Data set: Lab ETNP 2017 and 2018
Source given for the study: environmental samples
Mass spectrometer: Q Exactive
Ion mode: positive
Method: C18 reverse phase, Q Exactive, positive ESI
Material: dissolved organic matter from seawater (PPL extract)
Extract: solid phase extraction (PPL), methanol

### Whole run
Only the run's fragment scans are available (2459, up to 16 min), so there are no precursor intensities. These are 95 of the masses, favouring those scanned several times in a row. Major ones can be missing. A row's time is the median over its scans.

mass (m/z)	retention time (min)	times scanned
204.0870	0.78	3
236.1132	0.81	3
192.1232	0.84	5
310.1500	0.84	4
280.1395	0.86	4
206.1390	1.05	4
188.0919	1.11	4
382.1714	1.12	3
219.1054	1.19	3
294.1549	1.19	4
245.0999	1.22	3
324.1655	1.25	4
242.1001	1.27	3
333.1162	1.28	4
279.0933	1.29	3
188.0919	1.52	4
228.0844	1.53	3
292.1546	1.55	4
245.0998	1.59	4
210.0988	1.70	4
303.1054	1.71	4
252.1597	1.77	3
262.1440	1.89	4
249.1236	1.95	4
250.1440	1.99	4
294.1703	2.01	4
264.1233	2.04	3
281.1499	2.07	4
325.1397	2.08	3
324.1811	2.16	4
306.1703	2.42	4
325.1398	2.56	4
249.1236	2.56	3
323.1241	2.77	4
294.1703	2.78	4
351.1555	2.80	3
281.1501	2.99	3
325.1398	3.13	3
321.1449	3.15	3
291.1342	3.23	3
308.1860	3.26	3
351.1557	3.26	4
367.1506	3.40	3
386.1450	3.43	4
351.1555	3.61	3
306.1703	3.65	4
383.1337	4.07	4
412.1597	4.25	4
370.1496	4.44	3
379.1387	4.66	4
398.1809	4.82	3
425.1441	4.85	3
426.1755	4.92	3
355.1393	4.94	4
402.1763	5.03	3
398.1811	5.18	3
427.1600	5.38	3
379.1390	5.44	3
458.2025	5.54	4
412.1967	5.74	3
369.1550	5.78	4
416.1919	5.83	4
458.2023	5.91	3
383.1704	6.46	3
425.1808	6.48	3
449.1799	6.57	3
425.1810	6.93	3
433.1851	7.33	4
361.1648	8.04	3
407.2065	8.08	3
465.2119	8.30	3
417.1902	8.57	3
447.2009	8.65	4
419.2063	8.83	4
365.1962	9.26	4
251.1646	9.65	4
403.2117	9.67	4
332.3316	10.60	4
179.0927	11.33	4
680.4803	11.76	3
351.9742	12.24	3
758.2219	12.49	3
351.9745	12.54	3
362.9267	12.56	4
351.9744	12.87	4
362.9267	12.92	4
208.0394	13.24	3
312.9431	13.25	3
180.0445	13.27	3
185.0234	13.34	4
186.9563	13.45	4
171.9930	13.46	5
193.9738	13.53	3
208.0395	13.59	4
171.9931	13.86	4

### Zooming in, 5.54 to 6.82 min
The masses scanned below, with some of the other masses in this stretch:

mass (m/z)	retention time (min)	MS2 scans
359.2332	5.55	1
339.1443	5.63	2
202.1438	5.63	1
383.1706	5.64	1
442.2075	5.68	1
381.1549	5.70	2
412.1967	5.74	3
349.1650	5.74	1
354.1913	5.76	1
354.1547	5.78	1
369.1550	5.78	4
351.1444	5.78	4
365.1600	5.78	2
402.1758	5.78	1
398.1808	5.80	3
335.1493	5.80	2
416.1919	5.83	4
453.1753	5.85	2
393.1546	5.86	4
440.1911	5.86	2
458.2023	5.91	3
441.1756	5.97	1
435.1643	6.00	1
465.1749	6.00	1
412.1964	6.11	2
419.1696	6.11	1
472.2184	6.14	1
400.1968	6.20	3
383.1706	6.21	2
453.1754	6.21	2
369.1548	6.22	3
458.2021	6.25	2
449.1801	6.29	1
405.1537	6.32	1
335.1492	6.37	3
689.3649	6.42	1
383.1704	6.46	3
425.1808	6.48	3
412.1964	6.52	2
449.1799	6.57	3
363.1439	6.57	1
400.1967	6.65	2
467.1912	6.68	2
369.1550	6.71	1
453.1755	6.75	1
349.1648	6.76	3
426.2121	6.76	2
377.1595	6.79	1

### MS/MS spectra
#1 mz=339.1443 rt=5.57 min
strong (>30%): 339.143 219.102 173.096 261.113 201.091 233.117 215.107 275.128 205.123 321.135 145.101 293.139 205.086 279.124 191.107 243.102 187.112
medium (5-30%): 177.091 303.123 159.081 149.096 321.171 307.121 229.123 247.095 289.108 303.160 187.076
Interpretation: Composition C17H23O7+; not identified further. Estimated probability 1.00.
Peak assignments:
  145.101 C11H13+
  149.096 C10H13O+
  159.081 C11H11O+
  177.091 C11H13O2+
  187.076 C12H11O2+
  187.112 C13H15O+
  191.107 C12H15O2+
  201.091 C13H13O2+
  205.086 C12H13O3+
  205.123 C13H17O2+
  215.107 C14H15O2+
  219.102 C13H15O3+
  229.123 C15H17O2+
  233.117 C14H17O3+
  243.102 C15H15O3+
  261.113 C15H17O4+ loss of C2H6O3
  275.128 C16H19O4+ loss of CH2O2 + H2O
  279.124 C15H19O5+ loss of C2H4O2
  289.108 C16H17O5+
  293.139 C16H21O5+ loss of CH2O2
  303.123 C17H19O5+ loss of 2 H2O
  321.135 C17H21O6+ loss of H2O
  339.143 precursor

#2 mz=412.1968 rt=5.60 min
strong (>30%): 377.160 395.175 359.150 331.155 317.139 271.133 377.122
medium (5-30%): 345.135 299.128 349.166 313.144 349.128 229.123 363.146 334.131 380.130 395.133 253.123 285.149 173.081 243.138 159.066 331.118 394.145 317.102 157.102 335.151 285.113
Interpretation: Ion C20H30NO8+, likely [M+NH4]+ of C20H26O8; structure open. Estimated probability 0.97.
Peak assignments:
  157.102 C12H13+
  159.066 C7H11O4+
  173.081 C8H13O4+
  229.123 C15H17O2+
  243.138 C16H19O2+
  253.123 C17H17O2+
  271.133 C17H19O3+
  285.113 C17H17O4+
  285.149 C18H21O3+
  299.128 C18H19O4+
  313.144 C19H21O4+
  317.102 C17H17O6+
  317.139 C18H21O5+
  331.118 C18H19O6+
  331.155 C19H23O5+
  335.151 C18H23O6+ loss of C2H7NO2
  345.135 C19H21O6+
  349.128 C18H21O7+
  349.166 C19H25O6+ loss of CH5NO2
  359.150 C20H23O6+ loss of 2 H2O + NH3
  377.160 C20H25O7+ loss of H2O + NH3

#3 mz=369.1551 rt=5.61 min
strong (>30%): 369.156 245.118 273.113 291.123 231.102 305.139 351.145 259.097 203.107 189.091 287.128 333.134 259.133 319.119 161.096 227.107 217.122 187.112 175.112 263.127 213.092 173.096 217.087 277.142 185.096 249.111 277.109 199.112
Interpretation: Ion C18H25O8+, likely [M+H]+ of C18H24O8; structure open. Estimated probability 0.90.
Peak assignments:
  161.096 C11H13O+
  175.112 C12H15O+
  185.096 C13H13O+
  187.112 C13H15O+
  189.091 C12H13O2+
  199.112 C14H15O+
  203.107 C13H15O2+
  217.087 C13H13O3+
  217.122 C14H17O2+
  227.107 C15H15O2+
  231.102 C14H15O3+
  245.118 C15H17O3+
  259.097 C15H15O4+
  259.133 C16H19O3+
  273.113 C16H17O4+
  287.128 C17H19O4+
  291.123 C16H19O5+ loss of C2H6O3
  305.139 C17H21O5+ loss of CH2O2 + H2O
  319.119 C17H19O6+
  333.134 C18H21O6+ loss of 2 H2O
  351.145 C18H23O7+ loss of H2O
  369.156 precursor

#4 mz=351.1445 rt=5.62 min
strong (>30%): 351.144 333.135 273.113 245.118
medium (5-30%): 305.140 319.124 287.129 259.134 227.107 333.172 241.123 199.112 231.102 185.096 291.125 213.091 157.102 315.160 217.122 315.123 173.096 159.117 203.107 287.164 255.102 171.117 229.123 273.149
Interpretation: Composition C18H23O7+; not identified further. Estimated probability 1.00.
Peak assignments:
  157.102 C12H13+
  159.117 C12H15+
  171.117 C13H15+
  185.096 C13H13O+
  199.112 C14H15O+
  203.107 C13H15O2+
  213.091 C14H13O2+
  217.122 C14H17O2+
  227.107 C15H15O2+
  229.123 C15H17O2+
  231.102 C14H15O3+
  241.123 C16H17O2+
  245.118 C15H17O3+
  255.102 C16H15O3+
  259.134 C16H19O3+ loss of C2H4O4
  273.113 C16H17O4+ loss of C2H6O3
  273.149 C17H21O3+ loss of CH2O4
  287.129 C17H19O4+ loss of CH2O2 + H2O
  305.140 C17H21O5+ loss of CH2O2
  315.123 C18H19O5+ loss of 2 H2O
  333.135 C18H21O6+ loss of H2O
  351.144 precursor

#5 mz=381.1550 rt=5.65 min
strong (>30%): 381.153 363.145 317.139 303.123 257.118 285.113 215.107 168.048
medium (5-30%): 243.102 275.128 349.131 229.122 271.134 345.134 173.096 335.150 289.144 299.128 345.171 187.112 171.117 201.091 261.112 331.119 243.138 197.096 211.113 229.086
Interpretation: Composition C19H25O8+; not identified further. Estimated probability 1.00.
Peak assignments:
  171.117 C13H15+
  187.112 C13H15O+
  197.096 C14H13O+
  201.091 C13H13O2+
  211.113 C15H15O+
  215.107 C14H15O2+
  229.086 C14H13O3+
  229.122 C15H17O2+
  243.102 C15H15O3+
  243.138 C16H19O2+
  257.118 C16H17O3+
  261.112 C15H17O4+
  271.134 C17H19O3+
  275.128 C16H19O4+
  285.113 C17H17O4+
  289.144 C17H21O4+ loss of C2H4O4
  299.128 C18H19O4+
  303.123 C17H19O5+ loss of C2H6O3
  317.139 C18H21O5+ loss of CH2O2 + H2O
  331.119 C18H19O6+
  335.150 C18H23O6+ loss of CH2O2
  345.134 C19H21O6+ loss of 2 H2O
  363.145 C19H23O7+ loss of H2O
  381.153 precursor

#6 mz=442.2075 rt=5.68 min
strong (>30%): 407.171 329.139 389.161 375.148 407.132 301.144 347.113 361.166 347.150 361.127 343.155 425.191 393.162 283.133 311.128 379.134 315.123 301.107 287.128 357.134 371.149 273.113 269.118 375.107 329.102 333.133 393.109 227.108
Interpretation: Ion C21H32NO9+, likely [M+NH4]+ of C21H28O9; structure open. Estimated probability 0.98.
Peak assignments:
  227.108 C15H15O2+
  283.133 C18H19O3+
  301.144 C18H21O4+
  311.128 C19H19O4+
  315.123 C18H19O5+
  329.102 C18H17O6+
  329.139 C19H21O5+
  333.133 C18H21O6+
  343.155 C20H23O5+
  347.113 C18H19O7+
  347.150 C19H23O6+
  357.134 C20H21O6+
  361.127 C19H21O7+
  361.166 C20H25O6+
  371.149 C21H23O6+
  389.161 C21H25O7+ loss of 2 H2O + NH3
  407.171 C21H27O8+ loss of H2O + NH3

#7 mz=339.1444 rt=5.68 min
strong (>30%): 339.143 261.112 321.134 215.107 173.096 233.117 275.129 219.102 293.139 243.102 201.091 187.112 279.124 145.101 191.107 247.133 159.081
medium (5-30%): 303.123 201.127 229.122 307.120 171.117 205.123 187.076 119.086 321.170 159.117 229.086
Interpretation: Composition C17H23O7+; not identified further. Estimated probability 1.00.
Peak assignments:
  119.086 C9H11+
  145.101 C11H13+
  159.081 C11H11O+
  159.117 C12H15+
  171.117 C13H15+
  187.076 C12H11O2+
  187.112 C13H15O+
  191.107 C12H15O2+
  201.091 C13H13O2+
  201.127 C14H17O+
  205.123 C13H17O2+
  215.107 C14H15O2+
  219.102 C13H15O3+
  229.086 C14H13O3+
  229.122 C15H17O2+
  233.117 C14H17O3+
  243.102 C15H15O3+
  247.133 C15H19O3+ loss of C2H4O4
  261.112 C15H17O4+ loss of C2H6O3
  275.129 C16H19O4+ loss of CH2O2 + H2O
  279.124 C15H19O5+ loss of C2H4O2
  293.139 C16H21O5+ loss of CH2O2
  303.123 C17H19O5+ loss of 2 H2O
  321.134 C17H21O6+ loss of H2O
  339.143 precursor

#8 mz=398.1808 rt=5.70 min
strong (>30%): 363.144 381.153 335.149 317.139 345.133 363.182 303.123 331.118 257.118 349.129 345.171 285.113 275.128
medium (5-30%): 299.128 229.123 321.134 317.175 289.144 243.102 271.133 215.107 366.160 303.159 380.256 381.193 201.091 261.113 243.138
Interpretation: Ion C19H28NO8+, likely [M+NH4]+ of C19H24O8; structure open. Estimated probability 0.98.
Peak assignments:
  201.091 C13H13O2+
  215.107 C14H15O2+
  229.123 C15H17O2+
  243.138 C16H19O2+
  257.118 C16H17O3+
  261.113 C15H17O4+
  271.133 C17H19O3+
  275.128 C16H19O4+
  285.113 C17H17O4+
  289.144 C17H21O4+
  299.128 C18H19O4+
  303.123 C17H19O5+
  303.159 C18H23O4+ loss of CH5NO4
  317.139 C18H21O5+
  321.134 C17H21O6+ loss of C2H7NO2
  331.118 C18H19O6+
  335.149 C18H23O6+ loss of CH5NO2
  345.133 C19H21O6+ loss of 2 H2O + NH3
  349.129 C18H21O7+
  363.144 C19H23O7+ loss of H2O + NH3

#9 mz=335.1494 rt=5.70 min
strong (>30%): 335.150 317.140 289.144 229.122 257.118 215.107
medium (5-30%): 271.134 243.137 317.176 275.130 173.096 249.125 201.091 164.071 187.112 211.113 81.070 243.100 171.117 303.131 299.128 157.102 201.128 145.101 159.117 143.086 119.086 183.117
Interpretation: Composition C18H23O6+; not identified further. May be an in-source fragment. Estimated probability 1.00.
Peak assignments:
  81.070 C6H9+
  119.086 C9H11+
  143.086 C11H11+
  145.101 C11H13+
  157.102 C12H13+
  159.117 C12H15+
  171.117 C13H15+
  183.117 C14H15+
  187.112 C13H15O+
  201.091 C13H13O2+
  201.128 C14H17O+
  211.113 C15H15O+
  215.107 C14H15O2+
  229.122 C15H17O2+
  257.118 C16H17O3+ loss of C2H6O3
  271.134 C17H19O3+ loss of CH2O2 + H2O
  289.144 C17H21O4+ loss of CH2O2
  299.128 C18H19O4+ loss of 2 H2O
  317.140 C18H21O5+ loss of H2O
  335.150 precursor

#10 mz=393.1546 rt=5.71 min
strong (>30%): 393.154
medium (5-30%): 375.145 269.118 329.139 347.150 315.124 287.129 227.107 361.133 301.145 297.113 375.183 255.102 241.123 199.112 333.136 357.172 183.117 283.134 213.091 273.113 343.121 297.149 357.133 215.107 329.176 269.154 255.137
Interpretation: Composition C20H25O8+; not identified further. Estimated probability 1.00.
Peak assignments:
  183.117 C14H15+
  199.112 C14H15O+
  213.091 C14H13O2+
  215.107 C14H15O2+
  227.107 C15H15O2+
  241.123 C16H17O2+
  255.102 C16H15O3+
  269.118 C17H17O3+
  269.154 C18H21O2+
  273.113 C16H17O4+
  283.134 C18H19O3+
  287.129 C17H19O4+
  297.113 C18H17O4+
  297.149 C19H21O3+ loss of CH4O5
  315.124 C18H19O5+ loss of C2H6O3
  329.139 C19H21O5+ loss of CH2O2 + H2O
  347.150 C19H23O6+ loss of CH2O2
  357.133 C20H21O6+ loss of 2 H2O
  375.145 C20H23O7+ loss of H2O
  393.154 precursor

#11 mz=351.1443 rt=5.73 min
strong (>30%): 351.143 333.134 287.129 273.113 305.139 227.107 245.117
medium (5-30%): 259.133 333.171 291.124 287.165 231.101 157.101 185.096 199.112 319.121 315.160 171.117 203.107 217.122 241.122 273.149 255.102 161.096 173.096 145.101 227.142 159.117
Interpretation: Composition C18H23O7+; not identified further. Estimated probability 1.00.
Peak assignments:
  145.101 C11H13+
  157.101 C12H13+
  159.117 C12H15+
  161.096 C11H13O+
  171.117 C13H15+
  185.096 C13H13O+
  199.112 C14H15O+
  203.107 C13H15O2+
  217.122 C14H17O2+
  227.107 C15H15O2+
  227.142 C16H19O+
  231.101 C14H15O3+
  241.122 C16H17O2+
  245.117 C15H17O3+
  255.102 C16H15O3+
  259.133 C16H19O3+ loss of C2H4O4
  273.113 C16H17O4+ loss of C2H6O3
  273.149 C17H21O3+ loss of CH2O4
  287.129 C17H19O4+ loss of CH2O2 + H2O
  291.124 C16H19O5+ loss of C2H4O2
  305.139 C17H21O5+ loss of CH2O2
  333.134 C18H21O6+ loss of H2O
  351.143 precursor

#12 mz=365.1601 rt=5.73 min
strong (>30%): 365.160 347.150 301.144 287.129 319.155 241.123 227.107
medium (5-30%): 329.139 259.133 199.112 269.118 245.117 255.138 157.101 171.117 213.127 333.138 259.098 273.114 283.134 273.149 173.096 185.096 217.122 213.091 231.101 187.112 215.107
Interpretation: Composition C19H25O7+; not identified further. Estimated probability 1.00.
Peak assignments:
  157.101 C12H13+
  171.117 C13H15+
  185.096 C13H13O+
  187.112 C13H15O+
  199.112 C14H15O+
  213.091 C14H13O2+
  213.127 C15H17O+
  215.107 C14H15O2+
  217.122 C14H17O2+
  227.107 C15H15O2+
  231.101 C14H15O3+
  241.123 C16H17O2+
  245.117 C15H17O3+
  255.138 C17H19O2+
  259.098 C15H15O4+
  259.133 C16H19O3+
  269.118 C17H17O3+
  273.149 C17H21O3+ loss of C2H4O4
  283.134 C18H19O3+
  287.129 C17H19O4+ loss of C2H6O3
  301.144 C18H21O4+ loss of CH2O2 + H2O
  319.155 C18H23O5+ loss of CH2O2
  329.139 C19H21O5+ loss of 2 H2O
  347.150 C19H23O6+ loss of H2O
  365.160 precursor

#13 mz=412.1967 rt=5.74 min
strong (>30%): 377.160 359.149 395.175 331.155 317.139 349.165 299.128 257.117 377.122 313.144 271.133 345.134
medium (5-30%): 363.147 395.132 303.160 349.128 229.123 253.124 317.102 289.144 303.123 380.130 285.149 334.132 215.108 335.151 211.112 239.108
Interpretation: Ion C20H30NO8+, likely [M+NH4]+ of C20H26O8; structure open. Estimated probability 0.97.
Peak assignments:
  211.112 C15H15O+
  215.108 C14H15O2+
  229.123 C15H17O2+
  253.124 C17H17O2+
  271.133 C17H19O3+
  285.149 C18H21O3+
  289.144 C17H21O4+
  299.128 C18H19O4+
  303.123 C17H19O5+
  303.160 C18H23O4+
  313.144 C19H21O4+
  317.102 C17H17O6+
  317.139 C18H21O5+
  331.155 C19H23O5+
  345.134 C19H21O6+
  349.128 C18H21O7+
  349.165 C19H25O6+ loss of CH5NO2
  359.149 C20H23O6+ loss of 2 H2O + NH3
  377.160 C20H25O7+ loss of H2O + NH3

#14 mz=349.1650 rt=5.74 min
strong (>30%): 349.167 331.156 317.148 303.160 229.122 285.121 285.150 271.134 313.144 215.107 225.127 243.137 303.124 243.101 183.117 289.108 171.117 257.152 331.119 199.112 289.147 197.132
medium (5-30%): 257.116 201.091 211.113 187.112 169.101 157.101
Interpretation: Composition C19H25O6+; not identified further. Estimated probability 1.00.
Peak assignments:
  157.101 C12H13+
  169.101 C13H13+
  171.117 C13H15+
  183.117 C14H15+
  187.112 C13H15O+
  197.132 C15H17+
  199.112 C14H15O+
  201.091 C13H13O2+
  211.113 C15H15O+
  215.107 C14H15O2+
  225.127 C16H17O+
  229.122 C15H17O2+
  243.137 C16H19O2+
  271.134 C17H19O3+ loss of C2H6O3
  285.150 C18H21O3+ loss of CH2O2 + H2O
  289.108 C16H17O5+ loss of C3H8O
  303.124 C17H19O5+ loss of C2H6O
  303.160 C18H23O4+ loss of CH2O2
  313.144 C19H21O4+ loss of 2 H2O
  331.156 C19H23O5+ loss of H2O
  349.167 precursor

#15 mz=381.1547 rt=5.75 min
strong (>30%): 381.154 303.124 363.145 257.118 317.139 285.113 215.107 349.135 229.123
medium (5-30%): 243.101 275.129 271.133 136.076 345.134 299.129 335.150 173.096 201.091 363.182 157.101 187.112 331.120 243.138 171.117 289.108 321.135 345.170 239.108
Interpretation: Composition C19H25O8+; not identified further. Estimated probability 1.00.
Peak assignments:
  157.101 C12H13+
  171.117 C13H15+
  187.112 C13H15O+
  201.091 C13H13O2+
  215.107 C14H15O2+
  229.123 C15H17O2+
  239.108 C16H15O2+
  243.101 C15H15O3+
  243.138 C16H19O2+
  257.118 C16H17O3+
  271.133 C17H19O3+
  275.129 C16H19O4+
  285.113 C17H17O4+
  289.108 C16H17O5+ loss of C3H8O3
  299.129 C18H19O4+
  303.124 C17H19O5+ loss of C2H6O3
  317.139 C18H21O5+ loss of CH2O2 + H2O
  321.135 C17H21O6+ loss of C2H4O2
  335.150 C18H23O6+ loss of CH2O2
  345.134 C19H21O6+ loss of 2 H2O
  363.145 C19H23O7+ loss of H2O
  381.154 precursor

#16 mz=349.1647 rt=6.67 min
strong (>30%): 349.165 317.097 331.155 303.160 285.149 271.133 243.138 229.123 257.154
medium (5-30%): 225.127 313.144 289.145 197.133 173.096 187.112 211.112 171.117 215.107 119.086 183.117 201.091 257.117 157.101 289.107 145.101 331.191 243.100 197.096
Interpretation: Ion C19H25O6+, likely [M+H]+ of C19H24O6; structure open. Estimated probability 0.84.
Peak assignments:
  119.086 C9H11+
  145.101 C11H13+
  157.101 C12H13+
  171.117 C13H15+
  183.117 C14H15+
  187.112 C13H15O+
  197.096 C14H13O+
  197.133 C15H17+
  201.091 C13H13O2+
  211.112 C15H15O+
  215.107 C14H15O2+
  225.127 C16H17O+
  229.123 C15H17O2+
  243.138 C16H19O2+
  257.117 C16H17O3+ loss of C3H8O3
  257.154 C17H21O2+ loss of C2H4O4
  271.133 C17H19O3+ loss of C2H6O3
  285.149 C18H21O3+ loss of CH2O2 + H2O
  289.107 C16H17O5+ loss of C3H8O
  289.145 C17H21O4+ loss of C2H4O2
  303.160 C18H23O4+ loss of CH2O2
  313.144 C19H21O4+ loss of 2 H2O
  331.155 C19H23O5+ loss of H2O
  349.165 precursor

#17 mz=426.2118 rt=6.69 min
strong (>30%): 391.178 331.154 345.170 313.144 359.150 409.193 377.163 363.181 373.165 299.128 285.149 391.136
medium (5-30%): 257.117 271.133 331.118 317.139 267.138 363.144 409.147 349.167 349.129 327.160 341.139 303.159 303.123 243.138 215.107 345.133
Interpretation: Ion C21H32NO8+, likely [M+NH4]+ of C21H28O8; structure open. Estimated probability 0.97.
Peak assignments:
  215.107 C14H15O2+
  243.138 C16H19O2+
  267.138 C18H19O2+
  285.149 C18H21O3+
  299.128 C18H19O4+
  303.159 C18H23O4+
  313.144 C19H21O4+
  317.139 C18H21O5+
  327.160 C20H23O4+
  331.118 C18H19O6+
  331.154 C19H23O5+
  341.139 C20H21O5+
  345.133 C19H21O6+
  345.170 C20H25O5+
  349.129 C18H21O7+
  359.150 C20H23O6+
  363.144 C19H23O7+
  363.181 C20H27O6+ loss of CH5NO2
  373.165 C21H25O6+ loss of 2 H2O + NH3

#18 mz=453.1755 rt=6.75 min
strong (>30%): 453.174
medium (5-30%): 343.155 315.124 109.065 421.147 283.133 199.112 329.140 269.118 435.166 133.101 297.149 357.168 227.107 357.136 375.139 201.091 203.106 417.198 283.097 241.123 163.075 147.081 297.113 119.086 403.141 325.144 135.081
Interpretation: Tentative composition C22H29O10+. Estimated probability 0.81.
Peak assignments:
  109.065 C7H9O+
  119.086 C9H11+
  133.101 C10H13+
  135.081 C9H11O+
  147.081 C10H11O+
  163.075 C10H11O2+
  199.112 C14H15O+
  201.091 C13H13O2+
  203.106 C13H15O2+
  227.107 C15H15O2+
  241.123 C16H17O2+
  269.118 C17H17O3+
  283.133 C18H19O3+
  297.149 C19H21O3+
  315.124 C18H19O5+
  325.144 C20H21O4+
  329.140 C19H21O5+
  343.155 C20H23O5+
  403.141 C21H23O8+
  435.166 C22H27O9+ loss of H2O
  453.174 precursor

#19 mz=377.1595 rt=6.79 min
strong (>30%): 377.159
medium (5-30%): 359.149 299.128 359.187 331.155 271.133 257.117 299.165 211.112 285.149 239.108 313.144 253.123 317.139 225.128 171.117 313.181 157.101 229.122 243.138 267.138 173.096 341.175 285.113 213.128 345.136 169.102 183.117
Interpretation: Composition C20H25O7+; not identified further. May be an in-source fragment. Estimated probability 1.00.
Peak assignments:
  157.101 C12H13+
  169.102 C13H13+
  171.117 C13H15+
  183.117 C14H15+
  211.112 C15H15O+
  213.128 C15H17O+
  225.128 C16H17O+
  229.122 C15H17O2+
  239.108 C16H15O2+
  243.138 C16H19O2+
  253.123 C17H17O2+
  257.117 C16H17O3+
  267.138 C18H19O2+
  271.133 C17H19O3+
  285.113 C17H17O4+ loss of C3H8O3
  285.149 C18H21O3+ loss of C2H4O4
  299.128 C18H19O4+ loss of C2H6O3
  299.165 C19H23O3+ loss of CH2O4
  313.144 C19H21O4+ loss of CH2O2 + H2O
  317.139 C18H21O5+ loss of C2H4O2
  331.155 C19H23O5+ loss of CH2O2
  359.149 C20H23O6+ loss of H2O
  377.159 precursor

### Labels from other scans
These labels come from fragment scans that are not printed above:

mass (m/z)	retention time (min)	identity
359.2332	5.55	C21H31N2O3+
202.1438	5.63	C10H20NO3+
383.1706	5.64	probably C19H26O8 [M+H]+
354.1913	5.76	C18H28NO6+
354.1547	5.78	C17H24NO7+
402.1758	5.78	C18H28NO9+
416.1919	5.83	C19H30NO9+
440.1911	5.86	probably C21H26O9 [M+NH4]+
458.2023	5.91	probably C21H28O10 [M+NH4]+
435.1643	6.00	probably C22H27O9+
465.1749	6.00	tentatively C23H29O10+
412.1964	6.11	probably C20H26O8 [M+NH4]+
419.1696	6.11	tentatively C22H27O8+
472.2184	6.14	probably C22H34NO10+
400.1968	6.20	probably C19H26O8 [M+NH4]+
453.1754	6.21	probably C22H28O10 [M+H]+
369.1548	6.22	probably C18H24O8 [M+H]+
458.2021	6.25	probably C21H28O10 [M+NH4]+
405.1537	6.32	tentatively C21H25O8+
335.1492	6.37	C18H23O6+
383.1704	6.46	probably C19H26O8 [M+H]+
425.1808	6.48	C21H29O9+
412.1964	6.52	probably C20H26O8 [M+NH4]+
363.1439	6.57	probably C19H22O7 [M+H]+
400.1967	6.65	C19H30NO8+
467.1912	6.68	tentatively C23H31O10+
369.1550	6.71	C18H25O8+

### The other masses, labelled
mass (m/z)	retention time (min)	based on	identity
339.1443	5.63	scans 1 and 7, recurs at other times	C17H23O7+ (perhaps background, or a peak's tail)
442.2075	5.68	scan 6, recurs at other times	probably C21H28O9 [M+NH4]+ (perhaps background, or a peak's tail)
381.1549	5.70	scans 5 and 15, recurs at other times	C19H25O8+ (perhaps background, or a peak's tail)
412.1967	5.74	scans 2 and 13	probably C20H26O8 [M+NH4]+
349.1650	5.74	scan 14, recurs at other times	C19H25O6+ (perhaps background, or a peak's tail)
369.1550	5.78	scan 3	probably C18H24O8 [M+H]+
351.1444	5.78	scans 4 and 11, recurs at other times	C18H23O7+ (perhaps background, or a peak's tail)
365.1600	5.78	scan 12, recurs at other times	C19H25O7+ (perhaps background, or a peak's tail)
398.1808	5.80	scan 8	probably C19H24O8 [M+NH4]+
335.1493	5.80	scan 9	C18H23O6+
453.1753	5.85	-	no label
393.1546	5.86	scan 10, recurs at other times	C20H25O8+ (perhaps background, or a peak's tail)
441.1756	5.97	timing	probably [M+H]+ of the molecule that gives 458.2023 (C21H28O10)
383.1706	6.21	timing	probably [M+H]+ of the molecule that gives 400.1968 (C19H26O8)
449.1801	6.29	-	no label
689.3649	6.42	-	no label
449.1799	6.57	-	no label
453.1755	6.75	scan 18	tentatively C22H29O10+
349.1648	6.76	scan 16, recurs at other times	probably C19H24O6 [M+H]+ (perhaps background, or a peak's tail)
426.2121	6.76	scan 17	probably C21H28O8 [M+NH4]+
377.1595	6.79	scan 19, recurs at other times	C20H25O7+ (perhaps background, or a peak's tail)

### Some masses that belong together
- At 5.91 min, 2 masses probably come from one molecule, C21H28O10: 458.2023 [M+NH4]+ and 441.1756 [M+H]+.
- At 6.20 min, 2 masses probably come from one molecule, C19H26O8: 400.1968 [M+NH4]+ and 383.1706 [M+H]+.